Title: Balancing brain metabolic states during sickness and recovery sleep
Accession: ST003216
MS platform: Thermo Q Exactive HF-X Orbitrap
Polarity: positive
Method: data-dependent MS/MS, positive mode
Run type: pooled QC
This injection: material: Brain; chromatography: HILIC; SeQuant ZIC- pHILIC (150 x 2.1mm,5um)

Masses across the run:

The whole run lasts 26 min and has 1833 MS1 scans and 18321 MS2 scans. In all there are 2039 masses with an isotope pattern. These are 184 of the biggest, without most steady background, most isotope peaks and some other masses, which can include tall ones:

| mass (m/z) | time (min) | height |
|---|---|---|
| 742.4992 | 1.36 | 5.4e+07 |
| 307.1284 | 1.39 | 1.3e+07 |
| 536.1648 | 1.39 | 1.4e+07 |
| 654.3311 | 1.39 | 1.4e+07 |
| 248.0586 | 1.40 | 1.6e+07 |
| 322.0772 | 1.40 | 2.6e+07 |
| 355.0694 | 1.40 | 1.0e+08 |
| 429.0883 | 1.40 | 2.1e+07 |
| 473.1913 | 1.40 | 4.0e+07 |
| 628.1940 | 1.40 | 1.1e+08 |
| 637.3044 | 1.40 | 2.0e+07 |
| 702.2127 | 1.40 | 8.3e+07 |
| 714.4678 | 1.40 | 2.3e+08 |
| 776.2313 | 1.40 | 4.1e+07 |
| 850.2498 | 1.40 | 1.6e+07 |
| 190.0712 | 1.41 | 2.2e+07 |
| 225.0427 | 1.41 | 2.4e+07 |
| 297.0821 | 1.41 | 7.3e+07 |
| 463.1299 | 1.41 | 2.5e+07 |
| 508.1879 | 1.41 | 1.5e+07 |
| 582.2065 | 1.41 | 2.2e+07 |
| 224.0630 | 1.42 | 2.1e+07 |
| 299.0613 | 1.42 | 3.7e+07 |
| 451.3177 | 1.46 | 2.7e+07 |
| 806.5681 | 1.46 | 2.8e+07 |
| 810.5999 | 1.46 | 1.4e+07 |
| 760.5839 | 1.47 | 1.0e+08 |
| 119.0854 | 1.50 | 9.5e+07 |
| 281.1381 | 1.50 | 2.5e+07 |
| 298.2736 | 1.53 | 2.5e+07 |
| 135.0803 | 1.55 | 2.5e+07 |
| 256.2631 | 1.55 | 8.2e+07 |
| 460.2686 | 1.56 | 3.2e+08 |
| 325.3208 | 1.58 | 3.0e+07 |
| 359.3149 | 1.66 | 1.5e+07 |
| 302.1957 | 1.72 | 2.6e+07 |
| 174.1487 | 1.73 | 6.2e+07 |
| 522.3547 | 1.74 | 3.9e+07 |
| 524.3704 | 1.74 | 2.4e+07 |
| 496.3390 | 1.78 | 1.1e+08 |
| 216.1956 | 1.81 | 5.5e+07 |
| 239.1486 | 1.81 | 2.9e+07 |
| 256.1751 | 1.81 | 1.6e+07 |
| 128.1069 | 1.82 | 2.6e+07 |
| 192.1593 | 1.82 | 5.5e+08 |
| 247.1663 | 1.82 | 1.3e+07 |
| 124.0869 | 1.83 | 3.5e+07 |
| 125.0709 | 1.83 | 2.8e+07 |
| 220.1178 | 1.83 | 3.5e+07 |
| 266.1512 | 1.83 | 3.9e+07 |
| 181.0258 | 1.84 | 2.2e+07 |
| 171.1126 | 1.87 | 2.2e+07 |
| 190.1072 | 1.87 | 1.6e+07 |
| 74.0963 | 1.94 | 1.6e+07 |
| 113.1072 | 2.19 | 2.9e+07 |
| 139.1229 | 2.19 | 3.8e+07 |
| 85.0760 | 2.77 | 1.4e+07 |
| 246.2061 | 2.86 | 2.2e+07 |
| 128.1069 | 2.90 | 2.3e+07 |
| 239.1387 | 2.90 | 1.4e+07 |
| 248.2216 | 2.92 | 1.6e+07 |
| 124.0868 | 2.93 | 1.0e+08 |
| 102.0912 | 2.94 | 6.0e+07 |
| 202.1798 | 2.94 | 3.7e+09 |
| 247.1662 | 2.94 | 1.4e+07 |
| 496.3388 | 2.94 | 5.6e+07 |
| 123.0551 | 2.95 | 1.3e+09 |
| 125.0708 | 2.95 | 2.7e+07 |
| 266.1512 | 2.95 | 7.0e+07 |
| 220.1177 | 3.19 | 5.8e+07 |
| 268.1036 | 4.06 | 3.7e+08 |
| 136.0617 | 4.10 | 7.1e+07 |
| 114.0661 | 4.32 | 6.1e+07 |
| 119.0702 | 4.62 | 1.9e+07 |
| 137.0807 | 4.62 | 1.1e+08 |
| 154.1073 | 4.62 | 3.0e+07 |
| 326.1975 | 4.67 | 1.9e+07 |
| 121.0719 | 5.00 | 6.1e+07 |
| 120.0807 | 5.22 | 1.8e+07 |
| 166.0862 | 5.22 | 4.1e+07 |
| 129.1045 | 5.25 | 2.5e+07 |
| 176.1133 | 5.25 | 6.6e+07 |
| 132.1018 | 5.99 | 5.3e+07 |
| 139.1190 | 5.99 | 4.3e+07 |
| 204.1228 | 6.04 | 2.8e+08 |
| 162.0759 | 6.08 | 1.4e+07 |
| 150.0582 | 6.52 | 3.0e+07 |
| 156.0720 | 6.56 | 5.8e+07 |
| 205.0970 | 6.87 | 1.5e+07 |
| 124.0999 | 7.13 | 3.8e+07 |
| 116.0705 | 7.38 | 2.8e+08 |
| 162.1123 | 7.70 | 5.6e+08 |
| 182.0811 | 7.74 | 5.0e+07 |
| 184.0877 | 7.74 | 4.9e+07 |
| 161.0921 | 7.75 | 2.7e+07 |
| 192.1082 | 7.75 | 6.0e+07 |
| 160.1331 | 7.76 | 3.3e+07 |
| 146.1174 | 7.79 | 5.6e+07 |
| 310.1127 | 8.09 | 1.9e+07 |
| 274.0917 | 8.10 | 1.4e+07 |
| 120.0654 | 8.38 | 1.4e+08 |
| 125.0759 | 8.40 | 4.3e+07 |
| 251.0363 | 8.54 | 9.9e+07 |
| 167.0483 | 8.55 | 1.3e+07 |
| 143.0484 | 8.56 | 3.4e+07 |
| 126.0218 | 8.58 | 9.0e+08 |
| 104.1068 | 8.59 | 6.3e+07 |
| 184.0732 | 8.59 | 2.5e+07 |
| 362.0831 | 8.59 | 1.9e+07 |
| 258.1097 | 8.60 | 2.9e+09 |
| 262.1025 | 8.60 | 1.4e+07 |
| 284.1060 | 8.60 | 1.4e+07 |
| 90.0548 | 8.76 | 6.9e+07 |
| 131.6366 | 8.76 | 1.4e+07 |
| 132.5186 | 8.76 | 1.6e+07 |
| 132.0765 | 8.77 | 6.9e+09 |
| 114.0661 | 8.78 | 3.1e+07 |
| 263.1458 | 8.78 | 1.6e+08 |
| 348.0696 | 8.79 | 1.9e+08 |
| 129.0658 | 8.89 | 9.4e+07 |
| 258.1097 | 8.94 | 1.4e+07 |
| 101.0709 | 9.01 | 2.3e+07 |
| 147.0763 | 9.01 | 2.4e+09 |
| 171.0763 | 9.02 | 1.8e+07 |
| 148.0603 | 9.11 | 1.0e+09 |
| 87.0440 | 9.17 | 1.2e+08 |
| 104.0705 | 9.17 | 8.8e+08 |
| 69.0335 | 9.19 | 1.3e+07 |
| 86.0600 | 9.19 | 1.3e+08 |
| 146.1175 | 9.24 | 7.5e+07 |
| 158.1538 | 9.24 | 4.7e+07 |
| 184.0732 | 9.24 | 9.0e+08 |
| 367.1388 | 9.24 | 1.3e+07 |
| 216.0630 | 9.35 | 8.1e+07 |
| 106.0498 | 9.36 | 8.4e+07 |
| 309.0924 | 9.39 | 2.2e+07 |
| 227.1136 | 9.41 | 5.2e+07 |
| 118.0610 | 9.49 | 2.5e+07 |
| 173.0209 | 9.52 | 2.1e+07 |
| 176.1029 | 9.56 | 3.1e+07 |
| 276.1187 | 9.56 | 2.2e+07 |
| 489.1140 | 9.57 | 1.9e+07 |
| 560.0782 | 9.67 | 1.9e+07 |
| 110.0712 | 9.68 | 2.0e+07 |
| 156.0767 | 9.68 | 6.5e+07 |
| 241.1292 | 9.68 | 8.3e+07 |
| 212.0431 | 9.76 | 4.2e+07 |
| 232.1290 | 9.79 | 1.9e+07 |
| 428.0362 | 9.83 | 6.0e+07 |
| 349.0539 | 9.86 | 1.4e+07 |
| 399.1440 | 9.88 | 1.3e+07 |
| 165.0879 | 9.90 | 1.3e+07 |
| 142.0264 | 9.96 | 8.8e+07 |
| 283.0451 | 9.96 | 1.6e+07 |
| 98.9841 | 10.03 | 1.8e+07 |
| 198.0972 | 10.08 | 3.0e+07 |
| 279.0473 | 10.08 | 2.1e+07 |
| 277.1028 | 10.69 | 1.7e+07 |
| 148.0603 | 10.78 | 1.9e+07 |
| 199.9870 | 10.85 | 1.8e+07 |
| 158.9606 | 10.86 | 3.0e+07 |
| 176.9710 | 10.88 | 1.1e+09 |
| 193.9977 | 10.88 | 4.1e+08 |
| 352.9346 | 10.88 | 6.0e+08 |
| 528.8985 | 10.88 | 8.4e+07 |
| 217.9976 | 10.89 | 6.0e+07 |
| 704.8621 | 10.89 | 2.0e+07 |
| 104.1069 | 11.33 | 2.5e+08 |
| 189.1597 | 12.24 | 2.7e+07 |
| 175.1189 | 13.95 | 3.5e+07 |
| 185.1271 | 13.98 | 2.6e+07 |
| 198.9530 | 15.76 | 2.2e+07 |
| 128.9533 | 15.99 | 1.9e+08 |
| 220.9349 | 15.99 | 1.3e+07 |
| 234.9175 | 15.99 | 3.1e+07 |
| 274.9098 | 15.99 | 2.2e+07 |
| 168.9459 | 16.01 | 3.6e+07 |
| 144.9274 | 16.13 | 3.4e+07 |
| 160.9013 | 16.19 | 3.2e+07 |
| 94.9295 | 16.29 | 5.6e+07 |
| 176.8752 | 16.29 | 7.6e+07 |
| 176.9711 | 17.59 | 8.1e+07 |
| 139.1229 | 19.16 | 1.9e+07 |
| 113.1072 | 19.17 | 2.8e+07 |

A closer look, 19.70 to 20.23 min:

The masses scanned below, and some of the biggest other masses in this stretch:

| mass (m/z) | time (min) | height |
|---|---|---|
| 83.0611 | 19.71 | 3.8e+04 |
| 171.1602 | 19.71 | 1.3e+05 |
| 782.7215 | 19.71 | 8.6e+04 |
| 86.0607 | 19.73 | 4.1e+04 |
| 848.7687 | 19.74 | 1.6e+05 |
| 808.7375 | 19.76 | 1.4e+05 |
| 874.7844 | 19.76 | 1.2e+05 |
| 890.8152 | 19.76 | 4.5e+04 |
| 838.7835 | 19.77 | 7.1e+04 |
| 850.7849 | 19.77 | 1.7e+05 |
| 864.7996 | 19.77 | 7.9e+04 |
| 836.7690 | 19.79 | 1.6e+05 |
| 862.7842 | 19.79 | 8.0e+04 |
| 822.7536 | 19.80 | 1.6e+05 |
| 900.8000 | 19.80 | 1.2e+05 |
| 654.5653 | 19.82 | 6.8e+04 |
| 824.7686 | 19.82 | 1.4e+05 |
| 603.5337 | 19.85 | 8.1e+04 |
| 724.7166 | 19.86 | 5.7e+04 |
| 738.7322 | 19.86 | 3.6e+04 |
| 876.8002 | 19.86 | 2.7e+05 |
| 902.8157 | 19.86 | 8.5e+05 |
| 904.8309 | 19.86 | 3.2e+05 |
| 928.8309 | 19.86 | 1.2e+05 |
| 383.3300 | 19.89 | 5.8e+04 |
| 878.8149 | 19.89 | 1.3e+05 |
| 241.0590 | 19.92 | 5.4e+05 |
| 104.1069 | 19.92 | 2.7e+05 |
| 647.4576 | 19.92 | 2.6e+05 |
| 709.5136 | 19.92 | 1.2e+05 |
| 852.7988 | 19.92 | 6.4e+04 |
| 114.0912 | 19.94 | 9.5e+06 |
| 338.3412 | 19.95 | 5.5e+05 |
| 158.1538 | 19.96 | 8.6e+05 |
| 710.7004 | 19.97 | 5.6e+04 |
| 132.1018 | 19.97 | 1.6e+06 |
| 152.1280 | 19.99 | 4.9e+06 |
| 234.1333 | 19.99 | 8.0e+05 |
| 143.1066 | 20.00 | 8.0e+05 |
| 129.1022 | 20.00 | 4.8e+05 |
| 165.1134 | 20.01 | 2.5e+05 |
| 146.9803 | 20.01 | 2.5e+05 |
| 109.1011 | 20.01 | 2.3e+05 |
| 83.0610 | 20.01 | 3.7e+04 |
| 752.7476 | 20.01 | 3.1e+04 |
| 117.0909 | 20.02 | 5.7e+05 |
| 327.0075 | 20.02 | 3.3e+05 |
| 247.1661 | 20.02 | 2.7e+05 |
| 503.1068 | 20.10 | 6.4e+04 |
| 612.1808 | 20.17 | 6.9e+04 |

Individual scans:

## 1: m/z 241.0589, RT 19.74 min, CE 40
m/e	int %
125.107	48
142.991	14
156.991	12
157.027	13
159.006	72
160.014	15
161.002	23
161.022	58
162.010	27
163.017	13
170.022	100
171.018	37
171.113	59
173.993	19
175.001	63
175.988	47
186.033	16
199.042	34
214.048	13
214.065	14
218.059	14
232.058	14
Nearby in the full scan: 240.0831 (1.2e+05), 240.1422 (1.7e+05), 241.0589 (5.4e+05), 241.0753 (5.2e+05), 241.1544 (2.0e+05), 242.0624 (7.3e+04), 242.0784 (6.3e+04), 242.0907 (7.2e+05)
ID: No annotation. The spectrum may be mixed.

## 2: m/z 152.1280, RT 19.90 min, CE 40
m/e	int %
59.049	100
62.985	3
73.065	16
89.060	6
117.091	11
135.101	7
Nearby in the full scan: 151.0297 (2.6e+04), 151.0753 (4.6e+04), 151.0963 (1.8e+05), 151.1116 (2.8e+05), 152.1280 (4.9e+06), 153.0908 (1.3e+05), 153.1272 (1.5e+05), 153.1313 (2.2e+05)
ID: Ion C6H18NO3+, likely [M+NH4]+ of C6H14O3; structure open. Class: Organooxygen compounds.
Fragment ions: 59.049 = C3H7O+; 73.065 = C4H9O+; 89.060 = C4H9O2+; 117.091 = C6H13O2+ (loss of H2O + NH3); 135.101 = C6H15O3+ (loss of NH3)

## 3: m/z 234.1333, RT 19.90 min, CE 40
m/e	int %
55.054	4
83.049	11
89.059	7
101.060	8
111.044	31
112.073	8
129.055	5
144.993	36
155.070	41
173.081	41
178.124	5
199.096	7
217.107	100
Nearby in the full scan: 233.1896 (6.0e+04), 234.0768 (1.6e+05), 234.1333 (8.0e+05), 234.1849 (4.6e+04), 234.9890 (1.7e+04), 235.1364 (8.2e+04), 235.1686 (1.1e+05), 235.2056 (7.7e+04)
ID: Ion formula C10H20NO5+; adduct and structure open.
Fragment ions: 55.054 = C4H7+; 83.049 = C5H7O+; 89.059 = C4H9O2+; 101.060 = C5H9O2+; 111.044 = C6H7O2+; 129.055 = C6H9O3+; 155.070 = C8H11O3+; 173.081 = C8H13O4+ (loss of C2H7NO); 199.096 = C10H15O4+ (loss of H2O + NH3); 217.107 = C10H17O5+ (loss of NH3)

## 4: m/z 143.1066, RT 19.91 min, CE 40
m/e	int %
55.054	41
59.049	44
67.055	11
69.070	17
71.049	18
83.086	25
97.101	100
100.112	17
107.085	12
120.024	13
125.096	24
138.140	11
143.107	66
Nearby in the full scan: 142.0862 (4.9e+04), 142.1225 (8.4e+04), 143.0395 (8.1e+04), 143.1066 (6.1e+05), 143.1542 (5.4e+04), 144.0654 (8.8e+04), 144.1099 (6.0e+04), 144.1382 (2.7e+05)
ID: Ion C8H15O2+, likely [M+H]+ of C8H14O2; structure open.
Fragment ions: 55.054 = C4H7+ (loss of C4H8O2); 59.049 = C3H7O+ (loss of C5H8O); 67.055 = C5H7+ (loss of C3H8O2); 69.070 = C5H9+ (loss of C3H6O2); 71.049 = C4H7O+ (loss of C4H8O); 83.086 = C6H11+ (loss of C2H4O2); 97.101 = C7H13+ (loss of CH2O2); 107.085 = C8H11+ (loss of 2 H2O); 125.096 = C8H13O+ (loss of H2O); 143.107 = C8H15O2+ (precursor)

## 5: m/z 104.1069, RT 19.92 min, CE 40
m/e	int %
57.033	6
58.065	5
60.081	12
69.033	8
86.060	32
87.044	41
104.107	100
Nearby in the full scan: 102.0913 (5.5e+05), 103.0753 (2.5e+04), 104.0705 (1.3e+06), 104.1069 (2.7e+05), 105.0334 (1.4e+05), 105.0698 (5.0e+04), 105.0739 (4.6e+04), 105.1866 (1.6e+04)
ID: Ion formula C5H14NO+; adduct and structure open. May be an in-source fragment. The spectrum may be mixed.

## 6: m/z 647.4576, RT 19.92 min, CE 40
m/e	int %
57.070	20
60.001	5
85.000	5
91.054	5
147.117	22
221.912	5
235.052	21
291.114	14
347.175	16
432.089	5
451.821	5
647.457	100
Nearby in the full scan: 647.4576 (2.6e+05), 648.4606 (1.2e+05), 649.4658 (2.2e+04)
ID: Ion C42H64O3P+, likely [M+H]+ of C42H63O3P; structure open. Class: Benzene and substituted derivatives.
Fragment ions: 57.070 = C4H9+; 91.054 = C7H7+; 147.117 = C11H15+; 235.052 = C12H12O3P+; 291.114 = C16H20O3P+; 647.457 = C42H64O3P+ (precursor)

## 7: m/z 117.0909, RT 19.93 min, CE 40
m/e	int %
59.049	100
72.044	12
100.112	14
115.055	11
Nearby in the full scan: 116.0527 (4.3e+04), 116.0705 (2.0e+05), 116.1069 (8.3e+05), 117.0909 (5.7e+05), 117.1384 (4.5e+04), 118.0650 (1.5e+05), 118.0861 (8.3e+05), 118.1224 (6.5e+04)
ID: Ion formula C6H13O2+; adduct and structure open.
Fragment ions: 59.049 = C3H7O+ (loss of C3H6O)

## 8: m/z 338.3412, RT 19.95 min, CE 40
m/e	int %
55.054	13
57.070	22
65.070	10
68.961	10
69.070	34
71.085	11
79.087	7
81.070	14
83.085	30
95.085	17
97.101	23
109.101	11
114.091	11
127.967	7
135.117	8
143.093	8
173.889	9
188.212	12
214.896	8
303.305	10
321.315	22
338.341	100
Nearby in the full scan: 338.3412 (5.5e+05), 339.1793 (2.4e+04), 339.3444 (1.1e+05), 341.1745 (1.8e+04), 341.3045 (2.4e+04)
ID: Ion formula C22H44NO+; adduct and structure open.
Fragment ions: 55.054 = C4H7+; 57.070 = C4H9+; 69.070 = C5H9+; 71.085 = C5H11+; 81.070 = C6H9+; 83.085 = C6H11+; 95.085 = C7H11+; 97.101 = C7H13+; 109.101 = C8H13+; 114.091 = C6H12NO+; 135.117 = C10H15+; 321.315 = C22H41O+ (loss of NH3); 338.341 = C22H44NO+ (precursor)

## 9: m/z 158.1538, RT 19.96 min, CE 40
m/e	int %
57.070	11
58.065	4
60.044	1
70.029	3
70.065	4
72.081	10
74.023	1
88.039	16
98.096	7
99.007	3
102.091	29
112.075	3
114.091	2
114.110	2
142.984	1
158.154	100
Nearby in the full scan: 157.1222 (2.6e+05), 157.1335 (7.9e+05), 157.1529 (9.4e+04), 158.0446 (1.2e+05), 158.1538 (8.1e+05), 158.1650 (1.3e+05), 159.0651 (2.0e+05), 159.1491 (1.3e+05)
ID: Ion formula C9H20NO+; adduct and structure open.
Fragment ions: 57.070 = C4H9+; 58.065 = C3H8N+; 70.065 = C4H8N+ (loss of C5H12O); 72.081 = C4H10N+ (loss of C5H10O); 98.096 = C6H12N+ (loss of C3H8O); 102.091 = C5H12NO+ (loss of C4H8); 114.091 = C6H12NO+ (loss of C3H8); 158.154 = C9H20NO+ (precursor)

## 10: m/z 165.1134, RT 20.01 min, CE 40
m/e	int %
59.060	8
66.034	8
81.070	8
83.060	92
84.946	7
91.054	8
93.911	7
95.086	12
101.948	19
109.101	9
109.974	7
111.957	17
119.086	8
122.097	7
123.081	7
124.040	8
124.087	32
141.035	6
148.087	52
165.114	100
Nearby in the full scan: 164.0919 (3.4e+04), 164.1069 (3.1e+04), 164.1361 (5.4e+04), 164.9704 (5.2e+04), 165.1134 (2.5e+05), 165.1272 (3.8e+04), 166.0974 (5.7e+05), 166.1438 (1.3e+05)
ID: Ion formula C8H13N4+; adduct and structure open. This scan alone may not settle the call.
Fragment ions: 59.060 = C2H7N2+; 66.034 = C4H4N+ (loss of C4H9N3); 81.070 = C6H9+ (loss of C2H4N4); 83.060 = C4H7N2+ (loss of C4H6N2); 124.087 = C6H10N3+ (loss of C2H3N); 148.087 = C8H10N3+ (loss of NH3); 165.114 = C8H13N4+ (precursor)

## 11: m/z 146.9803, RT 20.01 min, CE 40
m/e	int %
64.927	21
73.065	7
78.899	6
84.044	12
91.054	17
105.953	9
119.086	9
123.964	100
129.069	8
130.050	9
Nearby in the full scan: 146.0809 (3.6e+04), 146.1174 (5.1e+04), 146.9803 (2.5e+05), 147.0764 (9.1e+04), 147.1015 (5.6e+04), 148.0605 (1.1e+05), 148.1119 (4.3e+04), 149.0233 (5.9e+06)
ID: Unassigned. The spectrum may be mixed.

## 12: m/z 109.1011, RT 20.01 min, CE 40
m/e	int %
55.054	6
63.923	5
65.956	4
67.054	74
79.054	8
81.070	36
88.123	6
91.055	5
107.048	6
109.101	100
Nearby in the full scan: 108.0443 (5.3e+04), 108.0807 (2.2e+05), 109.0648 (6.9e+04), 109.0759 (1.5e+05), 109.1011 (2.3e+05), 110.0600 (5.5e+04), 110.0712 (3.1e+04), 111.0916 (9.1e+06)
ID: Ion formula C8H13+; adduct and structure open.
Fragment ions: 55.054 = C4H7+ (loss of C4H6); 67.054 = C5H7+ (loss of C3H6); 79.054 = C6H7+ (loss of C2H6); 81.070 = C6H9+ (loss of C2H4); 109.101 = C8H13+ (precursor)

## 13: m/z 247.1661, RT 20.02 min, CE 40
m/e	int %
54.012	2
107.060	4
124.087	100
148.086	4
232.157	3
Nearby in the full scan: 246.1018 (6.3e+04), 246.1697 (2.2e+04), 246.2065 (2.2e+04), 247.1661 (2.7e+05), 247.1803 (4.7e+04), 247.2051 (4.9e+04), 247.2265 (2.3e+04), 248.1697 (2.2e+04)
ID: Ion formula C12H19N6+; adduct and structure open.
Fragment ions: 124.087 = C6H10N3+

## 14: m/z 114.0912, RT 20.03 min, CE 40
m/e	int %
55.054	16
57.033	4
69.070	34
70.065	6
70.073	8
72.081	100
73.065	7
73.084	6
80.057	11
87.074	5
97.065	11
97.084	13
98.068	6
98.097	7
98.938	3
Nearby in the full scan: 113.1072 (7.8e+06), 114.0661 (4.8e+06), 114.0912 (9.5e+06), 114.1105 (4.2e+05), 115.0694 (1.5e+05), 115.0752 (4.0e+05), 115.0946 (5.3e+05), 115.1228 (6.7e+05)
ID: Ion formula C6H12NO+; adduct and structure open.
Fragment ions: 55.054 = C4H7+ (loss of C2H5NO); 69.070 = C5H9+ (loss of CH3NO); 70.065 = C4H8N+ (loss of C2H4O); 72.081 = C4H10N+ (loss of C2H2O); 73.065 = C4H9O+ (loss of C2H3N); 97.065 = C6H9O+ (loss of NH3)

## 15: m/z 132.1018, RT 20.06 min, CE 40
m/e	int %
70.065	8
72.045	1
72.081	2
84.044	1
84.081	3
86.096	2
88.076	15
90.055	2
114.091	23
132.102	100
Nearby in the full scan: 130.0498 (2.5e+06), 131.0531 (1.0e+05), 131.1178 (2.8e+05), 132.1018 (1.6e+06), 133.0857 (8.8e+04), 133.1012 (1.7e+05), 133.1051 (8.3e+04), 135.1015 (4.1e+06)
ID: Level 3: C6H13NO2 | [M+H]+ | 4-(2-Hydroxyethyl)morpholine or isomer | OCCN1CCOCC1.
Fragment ions: 70.065 = C4H8N+ (loss of C2H6O2); 84.081 = C5H10N+ (loss of CH4O2); 86.096 = C5H12N+ (loss of CH2O2); 88.076 = C4H10NO+ (loss of C2H4O); 114.091 = C6H12NO+ (loss of H2O); 132.102 = C6H14NO2+ (precursor)

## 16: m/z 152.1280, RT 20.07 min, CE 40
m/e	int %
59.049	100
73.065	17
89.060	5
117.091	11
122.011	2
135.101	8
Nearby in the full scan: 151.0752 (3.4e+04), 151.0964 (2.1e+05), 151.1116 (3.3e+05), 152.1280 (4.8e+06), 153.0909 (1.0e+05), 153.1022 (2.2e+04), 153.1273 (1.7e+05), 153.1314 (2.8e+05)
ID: Ion C6H18NO3+, likely [M+NH4]+ of C6H14O3; structure open. Class: Organooxygen compounds.
Fragment ions: 59.049 = C3H7O+; 73.065 = C4H9O+; 89.060 = C4H9O2+; 117.091 = C6H13O2+ (loss of H2O + NH3); 135.101 = C6H15O3+ (loss of NH3)

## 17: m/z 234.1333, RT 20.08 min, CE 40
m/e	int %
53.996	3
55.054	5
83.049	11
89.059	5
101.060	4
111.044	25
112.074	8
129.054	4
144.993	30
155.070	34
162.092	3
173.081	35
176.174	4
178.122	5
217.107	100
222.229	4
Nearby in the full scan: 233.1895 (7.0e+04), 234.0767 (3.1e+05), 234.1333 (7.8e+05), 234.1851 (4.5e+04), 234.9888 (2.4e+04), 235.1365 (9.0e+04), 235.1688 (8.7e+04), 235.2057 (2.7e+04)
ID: Ion formula C10H20NO5+; adduct and structure open.
Fragment ions: 55.054 = C4H7+; 83.049 = C5H7O+; 89.059 = C4H9O2+; 101.060 = C5H9O2+; 111.044 = C6H7O2+; 155.070 = C8H11O3+; 173.081 = C8H13O4+ (loss of C2H7NO); 217.107 = C10H17O5+ (loss of NH3)

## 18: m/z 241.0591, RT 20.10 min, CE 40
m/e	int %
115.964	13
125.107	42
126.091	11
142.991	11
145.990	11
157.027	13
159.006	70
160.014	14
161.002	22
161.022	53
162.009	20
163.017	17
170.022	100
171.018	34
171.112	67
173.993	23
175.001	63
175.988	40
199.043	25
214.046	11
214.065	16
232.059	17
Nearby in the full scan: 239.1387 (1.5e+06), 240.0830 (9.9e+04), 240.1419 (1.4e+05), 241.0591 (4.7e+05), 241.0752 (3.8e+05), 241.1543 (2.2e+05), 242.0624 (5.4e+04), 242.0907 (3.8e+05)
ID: No annotation. The spectrum may be mixed.

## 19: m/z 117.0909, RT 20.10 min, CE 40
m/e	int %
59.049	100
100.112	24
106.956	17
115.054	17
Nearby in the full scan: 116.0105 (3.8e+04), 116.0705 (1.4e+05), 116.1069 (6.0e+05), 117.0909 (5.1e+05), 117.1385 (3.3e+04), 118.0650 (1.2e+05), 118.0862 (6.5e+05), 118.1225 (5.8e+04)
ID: Ion formula C6H13O2+; adduct and structure open.
Fragment ions: 59.049 = C3H7O+ (loss of C3H6O)

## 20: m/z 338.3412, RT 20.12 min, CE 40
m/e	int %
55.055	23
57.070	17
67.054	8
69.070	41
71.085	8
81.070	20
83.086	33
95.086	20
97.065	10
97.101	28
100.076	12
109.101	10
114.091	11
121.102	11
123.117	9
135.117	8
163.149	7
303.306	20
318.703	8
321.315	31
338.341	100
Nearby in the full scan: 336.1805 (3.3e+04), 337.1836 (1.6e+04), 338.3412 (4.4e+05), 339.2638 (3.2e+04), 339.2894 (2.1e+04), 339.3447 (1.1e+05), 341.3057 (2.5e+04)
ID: Ion formula C22H44NO+; adduct and structure open. This scan alone may not settle the call.
Fragment ions: 55.055 = C4H7+; 57.070 = C4H9+; 67.054 = C5H7+; 69.070 = C5H9+; 71.085 = C5H11+; 81.070 = C6H9+; 83.086 = C6H11+; 95.086 = C7H11+; 97.065 = C6H9O+; 97.101 = C7H13+; 100.076 = C5H10NO+; 109.101 = C8H13+; 114.091 = C6H12NO+; 121.102 = C9H13+; 123.117 = C9H15+; 135.117 = C10H15+; 321.315 = C22H41O+ (loss of NH3); 338.341 = C22H44NO+ (precursor)

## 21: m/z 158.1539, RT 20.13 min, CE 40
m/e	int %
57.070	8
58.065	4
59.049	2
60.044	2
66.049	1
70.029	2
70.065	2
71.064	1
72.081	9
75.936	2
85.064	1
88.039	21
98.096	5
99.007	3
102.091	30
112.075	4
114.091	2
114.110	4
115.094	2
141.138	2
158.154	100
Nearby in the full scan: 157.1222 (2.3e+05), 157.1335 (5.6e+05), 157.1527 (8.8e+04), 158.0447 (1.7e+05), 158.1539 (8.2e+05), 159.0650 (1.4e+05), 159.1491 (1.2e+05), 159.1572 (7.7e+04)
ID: Ion formula C9H20NO+; adduct and structure open.
Fragment ions: 57.070 = C4H9+; 58.065 = C3H8N+; 59.049 = C3H7O+ (loss of C6H13N); 60.044 = C2H6NO+ (loss of C7H14); 70.065 = C4H8N+ (loss of C5H12O); 72.081 = C4H10N+ (loss of C5H10O); 85.064 = C5H9O+ (loss of C4H11N); 98.096 = C6H12N+ (loss of C3H8O); 102.091 = C5H12NO+ (loss of C4H8); 114.091 = C6H12NO+ (loss of C3H8); 158.154 = C9H20NO+ (precursor)

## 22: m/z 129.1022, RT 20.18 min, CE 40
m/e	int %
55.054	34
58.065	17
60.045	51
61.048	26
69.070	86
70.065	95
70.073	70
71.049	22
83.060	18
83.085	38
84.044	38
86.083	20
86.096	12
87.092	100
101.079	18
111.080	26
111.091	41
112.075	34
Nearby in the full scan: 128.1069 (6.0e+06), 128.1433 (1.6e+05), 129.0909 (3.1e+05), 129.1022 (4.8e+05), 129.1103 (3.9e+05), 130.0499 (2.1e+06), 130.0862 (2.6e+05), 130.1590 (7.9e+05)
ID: Tentative formulas, best first: C6H13N2O+, score 0.97. The first would be C6H12N2O as [M+H]+. If C6H13N2O+: fragments: 112.075 C6H10NO+, 111.091 C6H11N2+, 87.092 C4H11N2+, 86.096 C5H12N+, 84.044 C4H6NO+, 83.060 C4H7N2+, 71.049 C4H7O+, 70.065 C4H8N+, 69.070 C5H9+, 60.045 C2H6NO+, 58.065 C3H8N+, 55.054 C4H7+. Losses from the precursor: NH3 to 112.075, H2O to 111.091, C2H2O to 87.092, C2H7N to 84.044. The spectrum may be mixed.

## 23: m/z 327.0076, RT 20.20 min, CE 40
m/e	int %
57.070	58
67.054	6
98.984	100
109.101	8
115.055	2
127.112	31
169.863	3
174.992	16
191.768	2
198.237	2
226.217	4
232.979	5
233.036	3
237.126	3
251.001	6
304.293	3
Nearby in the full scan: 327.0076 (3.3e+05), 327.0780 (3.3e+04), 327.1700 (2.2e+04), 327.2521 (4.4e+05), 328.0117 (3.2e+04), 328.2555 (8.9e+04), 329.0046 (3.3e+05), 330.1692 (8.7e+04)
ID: Best ion formula, uncertain: C9H19Cl3O4P+. The spectrum may be mixed.
Fragment ions: 57.070 = C4H9+; 67.054 = C5H7+; 109.101 = C8H13+; 127.112 = C8H15O+

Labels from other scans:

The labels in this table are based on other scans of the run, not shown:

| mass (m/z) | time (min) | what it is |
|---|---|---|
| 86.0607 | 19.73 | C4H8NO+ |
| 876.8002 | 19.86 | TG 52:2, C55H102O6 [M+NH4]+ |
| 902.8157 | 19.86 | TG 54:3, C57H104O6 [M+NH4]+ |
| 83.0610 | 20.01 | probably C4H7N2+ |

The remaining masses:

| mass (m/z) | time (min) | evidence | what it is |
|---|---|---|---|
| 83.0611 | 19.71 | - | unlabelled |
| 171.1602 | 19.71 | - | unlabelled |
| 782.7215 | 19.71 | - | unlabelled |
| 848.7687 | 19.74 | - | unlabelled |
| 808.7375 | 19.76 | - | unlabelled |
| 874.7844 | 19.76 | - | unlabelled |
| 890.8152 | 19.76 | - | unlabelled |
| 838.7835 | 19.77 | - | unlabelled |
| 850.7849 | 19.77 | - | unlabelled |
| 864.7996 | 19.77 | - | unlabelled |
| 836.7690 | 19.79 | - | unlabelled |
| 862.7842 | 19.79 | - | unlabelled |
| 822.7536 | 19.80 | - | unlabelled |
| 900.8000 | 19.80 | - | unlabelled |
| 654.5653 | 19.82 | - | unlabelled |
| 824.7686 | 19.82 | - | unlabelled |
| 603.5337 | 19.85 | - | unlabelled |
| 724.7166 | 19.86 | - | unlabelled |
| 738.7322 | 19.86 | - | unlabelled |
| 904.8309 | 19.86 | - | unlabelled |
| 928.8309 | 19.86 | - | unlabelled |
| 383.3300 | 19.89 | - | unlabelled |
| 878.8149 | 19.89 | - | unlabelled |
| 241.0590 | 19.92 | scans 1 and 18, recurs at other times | unlabelled (perhaps background, or a peak's tail) |
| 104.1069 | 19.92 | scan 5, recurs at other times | probably C5H14NO+ (the spectrum may be mixed) (perhaps background, or a peak's tail) |
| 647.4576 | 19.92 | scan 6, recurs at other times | probably C42H63O3P [M+H]+ (perhaps background, or a peak's tail) |
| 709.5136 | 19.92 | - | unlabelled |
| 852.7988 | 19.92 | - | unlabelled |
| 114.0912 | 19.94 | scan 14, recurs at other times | C6H12NO+ (perhaps background, or a peak's tail) |
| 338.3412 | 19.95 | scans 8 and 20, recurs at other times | C22H44NO+ (perhaps background, or a peak's tail) |
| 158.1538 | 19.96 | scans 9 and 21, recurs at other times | C9H20NO+ (perhaps background, or a peak's tail) |
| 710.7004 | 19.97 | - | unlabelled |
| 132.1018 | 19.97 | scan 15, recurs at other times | tentatively 4-(2-Hydroxyethyl)morpholine or an isomer, C6H13NO2 [M+H]+, usually a lab contaminant (perhaps background, or a peak's tail) |
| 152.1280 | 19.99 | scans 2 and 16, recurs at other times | probably C6H14O3 [M+NH4]+ (perhaps background, or a peak's tail) |
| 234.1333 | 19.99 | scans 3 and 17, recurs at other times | C10H20NO5+ (perhaps background, or a peak's tail) |
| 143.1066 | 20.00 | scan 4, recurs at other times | probably C8H14O2 [M+H]+ (perhaps background, or a peak's tail) |
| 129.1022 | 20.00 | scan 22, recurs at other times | unlabelled (perhaps background, or a peak's tail) |
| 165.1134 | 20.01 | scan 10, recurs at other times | probably C8H13N4+ (perhaps background, or a peak's tail) |
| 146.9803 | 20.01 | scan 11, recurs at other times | unlabelled (perhaps background, or a peak's tail) |
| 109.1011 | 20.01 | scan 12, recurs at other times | C8H13+ (perhaps background, or a peak's tail) |
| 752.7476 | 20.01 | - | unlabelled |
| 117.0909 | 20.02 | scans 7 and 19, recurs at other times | C6H13O2+ (perhaps background, or a peak's tail) |
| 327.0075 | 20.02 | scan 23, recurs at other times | tentatively C9H19Cl3O4P+ (the spectrum may be mixed) (perhaps background, or a peak's tail) |
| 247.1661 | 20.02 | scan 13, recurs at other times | C12H19N6+ (perhaps background, or a peak's tail) |
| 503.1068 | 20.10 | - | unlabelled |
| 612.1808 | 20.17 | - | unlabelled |